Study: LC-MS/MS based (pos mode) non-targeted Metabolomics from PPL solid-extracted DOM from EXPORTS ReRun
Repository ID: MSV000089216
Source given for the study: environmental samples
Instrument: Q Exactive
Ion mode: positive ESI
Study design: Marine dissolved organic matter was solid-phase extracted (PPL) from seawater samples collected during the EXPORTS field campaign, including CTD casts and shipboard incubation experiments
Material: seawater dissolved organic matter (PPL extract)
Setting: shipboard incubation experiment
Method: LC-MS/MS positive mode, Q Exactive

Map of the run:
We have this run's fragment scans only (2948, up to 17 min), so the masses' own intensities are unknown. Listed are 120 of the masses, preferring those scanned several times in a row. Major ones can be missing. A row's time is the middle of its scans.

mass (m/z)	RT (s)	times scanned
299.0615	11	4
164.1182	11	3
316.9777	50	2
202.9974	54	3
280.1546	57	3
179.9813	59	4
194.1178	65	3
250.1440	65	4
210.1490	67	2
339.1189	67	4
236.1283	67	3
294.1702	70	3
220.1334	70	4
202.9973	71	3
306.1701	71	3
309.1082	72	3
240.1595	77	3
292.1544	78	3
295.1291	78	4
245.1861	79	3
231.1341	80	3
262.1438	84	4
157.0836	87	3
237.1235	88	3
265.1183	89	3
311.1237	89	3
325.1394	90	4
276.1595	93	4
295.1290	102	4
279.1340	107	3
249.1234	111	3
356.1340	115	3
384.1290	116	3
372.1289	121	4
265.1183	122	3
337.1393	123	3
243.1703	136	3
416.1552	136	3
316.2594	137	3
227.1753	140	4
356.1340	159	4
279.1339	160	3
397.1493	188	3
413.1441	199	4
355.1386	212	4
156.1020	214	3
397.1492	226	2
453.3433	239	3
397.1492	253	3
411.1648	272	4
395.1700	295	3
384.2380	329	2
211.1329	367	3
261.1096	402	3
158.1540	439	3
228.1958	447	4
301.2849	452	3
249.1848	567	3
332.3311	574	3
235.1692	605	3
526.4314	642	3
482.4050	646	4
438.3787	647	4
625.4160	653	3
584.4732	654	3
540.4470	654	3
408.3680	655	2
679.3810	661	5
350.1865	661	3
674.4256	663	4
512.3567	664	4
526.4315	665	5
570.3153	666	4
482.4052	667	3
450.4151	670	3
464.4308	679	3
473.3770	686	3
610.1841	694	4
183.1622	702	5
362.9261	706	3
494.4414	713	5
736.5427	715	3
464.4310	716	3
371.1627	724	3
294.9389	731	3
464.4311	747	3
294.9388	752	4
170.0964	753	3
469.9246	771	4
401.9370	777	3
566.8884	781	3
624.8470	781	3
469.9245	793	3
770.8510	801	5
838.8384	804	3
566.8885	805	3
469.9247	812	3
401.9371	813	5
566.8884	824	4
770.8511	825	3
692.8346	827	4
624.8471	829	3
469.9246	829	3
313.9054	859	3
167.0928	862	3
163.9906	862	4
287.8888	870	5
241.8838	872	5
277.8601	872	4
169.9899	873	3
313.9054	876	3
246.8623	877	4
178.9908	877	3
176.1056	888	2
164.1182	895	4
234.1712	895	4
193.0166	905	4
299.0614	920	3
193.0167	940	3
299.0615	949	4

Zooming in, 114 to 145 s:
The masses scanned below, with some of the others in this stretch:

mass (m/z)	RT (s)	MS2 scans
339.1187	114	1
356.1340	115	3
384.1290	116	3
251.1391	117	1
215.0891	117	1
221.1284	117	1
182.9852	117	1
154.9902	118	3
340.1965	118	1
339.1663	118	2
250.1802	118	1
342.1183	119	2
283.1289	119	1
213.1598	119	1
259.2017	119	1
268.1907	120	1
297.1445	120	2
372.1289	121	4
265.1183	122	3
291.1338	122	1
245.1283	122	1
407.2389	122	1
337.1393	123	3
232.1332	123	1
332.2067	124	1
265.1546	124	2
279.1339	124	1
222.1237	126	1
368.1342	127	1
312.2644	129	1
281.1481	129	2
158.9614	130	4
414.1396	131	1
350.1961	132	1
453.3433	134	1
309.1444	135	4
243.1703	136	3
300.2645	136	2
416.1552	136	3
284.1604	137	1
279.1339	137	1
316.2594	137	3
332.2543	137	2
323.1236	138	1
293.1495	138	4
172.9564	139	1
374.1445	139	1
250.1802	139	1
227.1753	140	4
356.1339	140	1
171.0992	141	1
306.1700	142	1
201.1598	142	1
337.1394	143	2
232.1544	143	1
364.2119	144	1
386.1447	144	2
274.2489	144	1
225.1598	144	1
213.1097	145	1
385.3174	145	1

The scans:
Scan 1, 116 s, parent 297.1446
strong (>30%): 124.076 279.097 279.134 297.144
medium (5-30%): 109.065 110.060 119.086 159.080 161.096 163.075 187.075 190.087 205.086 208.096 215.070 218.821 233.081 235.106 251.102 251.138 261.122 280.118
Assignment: Losses from the precursor: NH3 to 280.118, H2O to 279.134. Ion formula probably C14H21N2O5+. Estimated probability 0.79.

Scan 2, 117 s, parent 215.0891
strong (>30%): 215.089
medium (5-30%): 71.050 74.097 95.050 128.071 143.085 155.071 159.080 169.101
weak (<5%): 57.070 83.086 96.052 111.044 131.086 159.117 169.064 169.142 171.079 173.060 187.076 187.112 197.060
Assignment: The ion is C8H16NaO5+. Another ion of the same compound would help confirm this.

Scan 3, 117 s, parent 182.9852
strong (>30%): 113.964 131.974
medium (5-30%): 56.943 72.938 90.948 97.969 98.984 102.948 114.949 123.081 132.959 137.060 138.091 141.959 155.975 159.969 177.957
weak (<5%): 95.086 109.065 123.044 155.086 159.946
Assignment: Likely iron adduct ion: FeC5H7N2O2+. Estimated probability 0.91.

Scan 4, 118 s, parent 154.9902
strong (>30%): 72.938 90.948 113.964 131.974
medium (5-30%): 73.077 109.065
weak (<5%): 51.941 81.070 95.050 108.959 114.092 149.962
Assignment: Likely inorganic or metal-containing ion. Estimated probability 0.80.

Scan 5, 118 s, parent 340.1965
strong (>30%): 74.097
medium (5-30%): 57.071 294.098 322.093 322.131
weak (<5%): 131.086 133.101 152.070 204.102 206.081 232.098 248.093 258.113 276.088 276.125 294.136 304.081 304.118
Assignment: Small ions: 74.097 C4H12N+. Ranked ion formulas (unconfirmed): C14H30NO8+ 0.14. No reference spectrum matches.

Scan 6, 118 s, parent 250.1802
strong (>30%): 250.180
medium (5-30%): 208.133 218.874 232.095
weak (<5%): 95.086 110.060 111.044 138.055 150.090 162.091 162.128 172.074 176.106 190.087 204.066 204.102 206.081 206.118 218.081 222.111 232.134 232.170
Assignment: Losses from the precursor: C3H6 to 208.133. Likely formula C15H23NO2 ([M+H]+, ion C15H24NO2+).

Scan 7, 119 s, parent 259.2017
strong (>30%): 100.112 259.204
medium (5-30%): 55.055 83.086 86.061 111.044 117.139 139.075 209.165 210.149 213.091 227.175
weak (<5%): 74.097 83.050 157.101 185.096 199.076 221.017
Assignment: [M+H]+ of C13H26N2O3; best candidate, uncertain: 7-(6-aminohexylamino)-7-oxoheptanoic acid, NCCCCCCNC(=O)CCCCCC(=O)O. Estimated probability 0.62. Class: Fatty Acyls.
Ranked candidates for C13H26N2O3 [M+H]+:
  7-(6-aminohexylamino)-7-oxoheptanoic acid, NCCCCCCNC(=O)CCCCCC(=O)O (62%)
  methyl 6-(6-aminohexylamino)-6-oxohexanoate, COC(=O)CCCCC(=O)NCCCCCCN (8%)
  not listed (30%)

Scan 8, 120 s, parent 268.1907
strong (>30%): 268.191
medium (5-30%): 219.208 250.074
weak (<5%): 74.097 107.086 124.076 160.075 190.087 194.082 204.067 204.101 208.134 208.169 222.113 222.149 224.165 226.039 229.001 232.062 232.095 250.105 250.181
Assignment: Losses from the precursor: H2O to 250.181, C2H6O to 222.149, C2H4O2 to 208.169. Likely formula C15H25NO3 ([M+H]+, ion C15H26NO3+).

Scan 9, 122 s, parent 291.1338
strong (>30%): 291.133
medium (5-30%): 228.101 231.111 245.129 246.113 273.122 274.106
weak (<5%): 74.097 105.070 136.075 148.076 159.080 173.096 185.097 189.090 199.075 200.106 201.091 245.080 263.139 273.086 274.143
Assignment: Losses from the precursor: CO to 263.139, CH3NO to 246.113, CH2O2 to 245.129. Ion formula probably C15H19N2O4+. Estimated probability 0.89.

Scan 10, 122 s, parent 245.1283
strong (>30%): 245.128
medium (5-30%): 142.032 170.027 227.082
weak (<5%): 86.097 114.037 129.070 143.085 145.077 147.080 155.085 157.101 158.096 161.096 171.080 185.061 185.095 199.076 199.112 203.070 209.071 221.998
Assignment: Ion formula probably C14H17N2O2+. This scan alone may not settle the call.

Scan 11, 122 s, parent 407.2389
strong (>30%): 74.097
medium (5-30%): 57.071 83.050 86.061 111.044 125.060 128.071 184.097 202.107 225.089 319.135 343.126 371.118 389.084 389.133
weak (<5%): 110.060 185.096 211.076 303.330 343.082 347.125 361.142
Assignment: Small ions: 128.071 C6H10NO2+, 125.060 C7H9O2+, 111.044 C6H7O2+, 86.061 C4H8NO+, 74.097 C4H12N+. Ranked ion formulas (unconfirmed): C18H35N2O8+ 0.50. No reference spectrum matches.

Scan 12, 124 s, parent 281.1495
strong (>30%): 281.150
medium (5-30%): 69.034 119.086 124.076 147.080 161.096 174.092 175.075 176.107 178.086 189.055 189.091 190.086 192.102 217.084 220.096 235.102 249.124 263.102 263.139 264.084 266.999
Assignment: Losses from the precursor: H2O to 263.139, CH4O to 249.124, C3H9NO2 to 190.086. Ion formula probably C14H21N2O4+. Estimated probability 0.82.

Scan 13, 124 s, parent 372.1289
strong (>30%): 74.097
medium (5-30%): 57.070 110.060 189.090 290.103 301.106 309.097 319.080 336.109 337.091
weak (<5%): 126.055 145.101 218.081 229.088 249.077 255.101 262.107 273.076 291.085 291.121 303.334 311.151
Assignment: Ion formula probably C16H22NO9+. This scan alone may not settle the call. Estimated probability 0.90.

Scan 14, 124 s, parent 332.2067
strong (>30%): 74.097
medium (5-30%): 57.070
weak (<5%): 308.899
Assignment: Small ions: 74.097 C4H12N+, 57.070 C4H9+. Ranked ion formulas (unconfirmed): C16H30NO6+ 0.74. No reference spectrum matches.

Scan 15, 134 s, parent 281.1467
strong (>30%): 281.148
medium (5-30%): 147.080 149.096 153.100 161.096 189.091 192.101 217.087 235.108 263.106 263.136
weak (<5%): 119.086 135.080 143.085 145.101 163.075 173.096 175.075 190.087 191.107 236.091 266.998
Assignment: Losses from the precursor: H2O to 263.136, C2H7N to 236.091. Likely formula C12H22N2O4 ([M+Na]+, ion C12H22N2NaO4+). This scan alone may not settle the call. Estimated probability 0.84.

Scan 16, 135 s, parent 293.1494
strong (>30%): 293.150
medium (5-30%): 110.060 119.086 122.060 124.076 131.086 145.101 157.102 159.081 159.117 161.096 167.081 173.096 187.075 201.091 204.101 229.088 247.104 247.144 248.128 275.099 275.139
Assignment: Losses from the precursor: H2O to 275.139, CH3NO to 248.128, CH2O2 to 247.144. Ion formula probably C15H21N2O4+. Estimated probability 0.79.

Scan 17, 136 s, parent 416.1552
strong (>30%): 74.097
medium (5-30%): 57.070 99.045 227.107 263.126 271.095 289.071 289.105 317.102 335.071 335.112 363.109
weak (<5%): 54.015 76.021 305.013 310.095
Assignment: Small ions: 74.097 C4H12N+, 57.070 C4H9+. No formula scored well. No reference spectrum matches.

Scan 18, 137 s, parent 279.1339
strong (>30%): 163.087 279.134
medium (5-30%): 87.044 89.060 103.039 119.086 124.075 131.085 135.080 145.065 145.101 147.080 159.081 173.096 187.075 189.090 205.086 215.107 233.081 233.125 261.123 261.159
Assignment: Ion formula probably C14H19N2O4+. Estimated probability 0.76.

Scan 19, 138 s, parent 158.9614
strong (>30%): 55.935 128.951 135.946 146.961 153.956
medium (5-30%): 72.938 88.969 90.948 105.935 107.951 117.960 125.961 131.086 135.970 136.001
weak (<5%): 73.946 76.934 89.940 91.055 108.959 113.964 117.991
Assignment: Likely salt cluster ion. Estimated probability 0.80.

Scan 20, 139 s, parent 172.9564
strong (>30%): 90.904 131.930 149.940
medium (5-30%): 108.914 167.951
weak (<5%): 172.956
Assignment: Likely inorganic or metal-containing ion. Estimated probability 0.80.

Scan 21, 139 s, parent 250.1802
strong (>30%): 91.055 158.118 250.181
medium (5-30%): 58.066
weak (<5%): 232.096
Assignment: Likely formula C15H24NO2 ([M]+, ion C15H24NO2+). Estimated probability 0.89.
Ranked candidates:
  C[N+](C)(CCCCCC(=O)O)Cc1ccccc1 as [M]+ (in silico) (21%)
  8-(benzylamino)octanoic acid, O=C(O)CCCCCCCNCc1ccccc1 as [M+H]+ (3%)
  not listed (76%)

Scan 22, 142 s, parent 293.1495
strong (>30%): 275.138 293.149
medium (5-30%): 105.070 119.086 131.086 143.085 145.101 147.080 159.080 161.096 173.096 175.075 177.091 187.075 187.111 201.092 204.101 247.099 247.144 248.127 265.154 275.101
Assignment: Losses from the precursor: CO to 265.154, CH2O2 to 247.144. Likely formula C15H20N2O4 ([M+H]+, ion C15H21N2O4+). Estimated probability 0.77.

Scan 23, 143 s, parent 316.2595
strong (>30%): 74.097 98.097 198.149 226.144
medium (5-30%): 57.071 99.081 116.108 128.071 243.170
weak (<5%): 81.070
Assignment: Ion formula probably C16H34N3O3+. Another ion of the same compound would help confirm this. Estimated probability 0.55.

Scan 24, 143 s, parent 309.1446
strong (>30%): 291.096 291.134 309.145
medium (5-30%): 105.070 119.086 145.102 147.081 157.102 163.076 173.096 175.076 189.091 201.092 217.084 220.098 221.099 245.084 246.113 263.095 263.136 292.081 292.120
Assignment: Losses from the precursor: NH3 to 292.120, H2O to 291.134. Ion formula probably C15H21N2O5+. Estimated probability 0.64.

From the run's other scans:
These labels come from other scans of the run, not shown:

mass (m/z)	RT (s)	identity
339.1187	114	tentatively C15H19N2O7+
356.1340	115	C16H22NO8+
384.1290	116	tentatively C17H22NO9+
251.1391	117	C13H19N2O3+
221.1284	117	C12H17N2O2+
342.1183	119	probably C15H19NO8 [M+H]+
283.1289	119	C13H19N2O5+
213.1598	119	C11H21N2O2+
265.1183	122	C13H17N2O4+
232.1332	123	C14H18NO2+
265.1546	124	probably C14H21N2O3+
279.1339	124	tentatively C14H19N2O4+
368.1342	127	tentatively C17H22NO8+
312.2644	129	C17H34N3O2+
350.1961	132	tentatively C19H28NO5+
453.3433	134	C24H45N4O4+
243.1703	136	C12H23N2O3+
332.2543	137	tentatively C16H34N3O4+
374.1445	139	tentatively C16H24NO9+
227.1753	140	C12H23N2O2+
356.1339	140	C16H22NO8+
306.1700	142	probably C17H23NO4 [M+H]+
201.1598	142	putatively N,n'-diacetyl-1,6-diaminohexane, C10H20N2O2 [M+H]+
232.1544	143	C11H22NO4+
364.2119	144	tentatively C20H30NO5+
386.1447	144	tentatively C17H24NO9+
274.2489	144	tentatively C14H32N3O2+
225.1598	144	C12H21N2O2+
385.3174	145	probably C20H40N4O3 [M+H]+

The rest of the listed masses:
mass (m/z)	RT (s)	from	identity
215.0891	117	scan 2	probably C8H16NaO5+
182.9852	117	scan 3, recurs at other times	probably an iron adduct ion (perhaps background, or a peak's tail)
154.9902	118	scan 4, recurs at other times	probably an inorganic or metal-containing ion (perhaps background, or a peak's tail)
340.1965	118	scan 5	unlabelled
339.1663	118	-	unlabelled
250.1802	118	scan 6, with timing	probably [M+H-H2O]+ of the molecule that gives 268.1907 (C15H25NO3)
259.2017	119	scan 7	tentatively 7-(6-aminohexylamino)-7-oxoheptanoic acid, C13H26N2O3 [M+H]+, usually a lab contaminant
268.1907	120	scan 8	probably C15H25NO3 [M+H]+
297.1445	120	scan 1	tentatively C14H21N2O5+
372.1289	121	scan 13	tentatively C16H22NO9+
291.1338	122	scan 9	tentatively C15H19N2O4+
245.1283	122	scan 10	tentatively C14H17N2O2+
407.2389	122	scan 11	unlabelled
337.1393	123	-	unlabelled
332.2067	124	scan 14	unlabelled
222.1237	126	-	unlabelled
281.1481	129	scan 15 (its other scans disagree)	probably C12H22N2O4 [M+Na]+
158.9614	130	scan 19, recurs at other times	probably a salt cluster ion (perhaps background, or a peak's tail)
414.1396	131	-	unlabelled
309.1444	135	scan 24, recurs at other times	tentatively C15H21N2O5+ (perhaps background, or a peak's tail)
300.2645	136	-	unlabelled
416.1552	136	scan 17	unlabelled
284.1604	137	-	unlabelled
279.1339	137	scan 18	tentatively C14H19N2O4+
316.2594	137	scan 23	tentatively C16H34N3O3+
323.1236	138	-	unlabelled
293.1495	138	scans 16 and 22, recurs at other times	probably C15H20N2O4 [M+H]+ (perhaps background, or a peak's tail)
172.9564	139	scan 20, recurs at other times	probably an inorganic or metal-containing ion (perhaps background, or a peak's tail)
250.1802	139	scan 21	probably C15H24NO2 [M]+
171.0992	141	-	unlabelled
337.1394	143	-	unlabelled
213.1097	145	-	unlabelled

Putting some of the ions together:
- At 120 s, 2 masses probably come from one molecule, C15H25NO3: 268.1907 [M+H]+ and 250.1802 [M+H-H2O]+.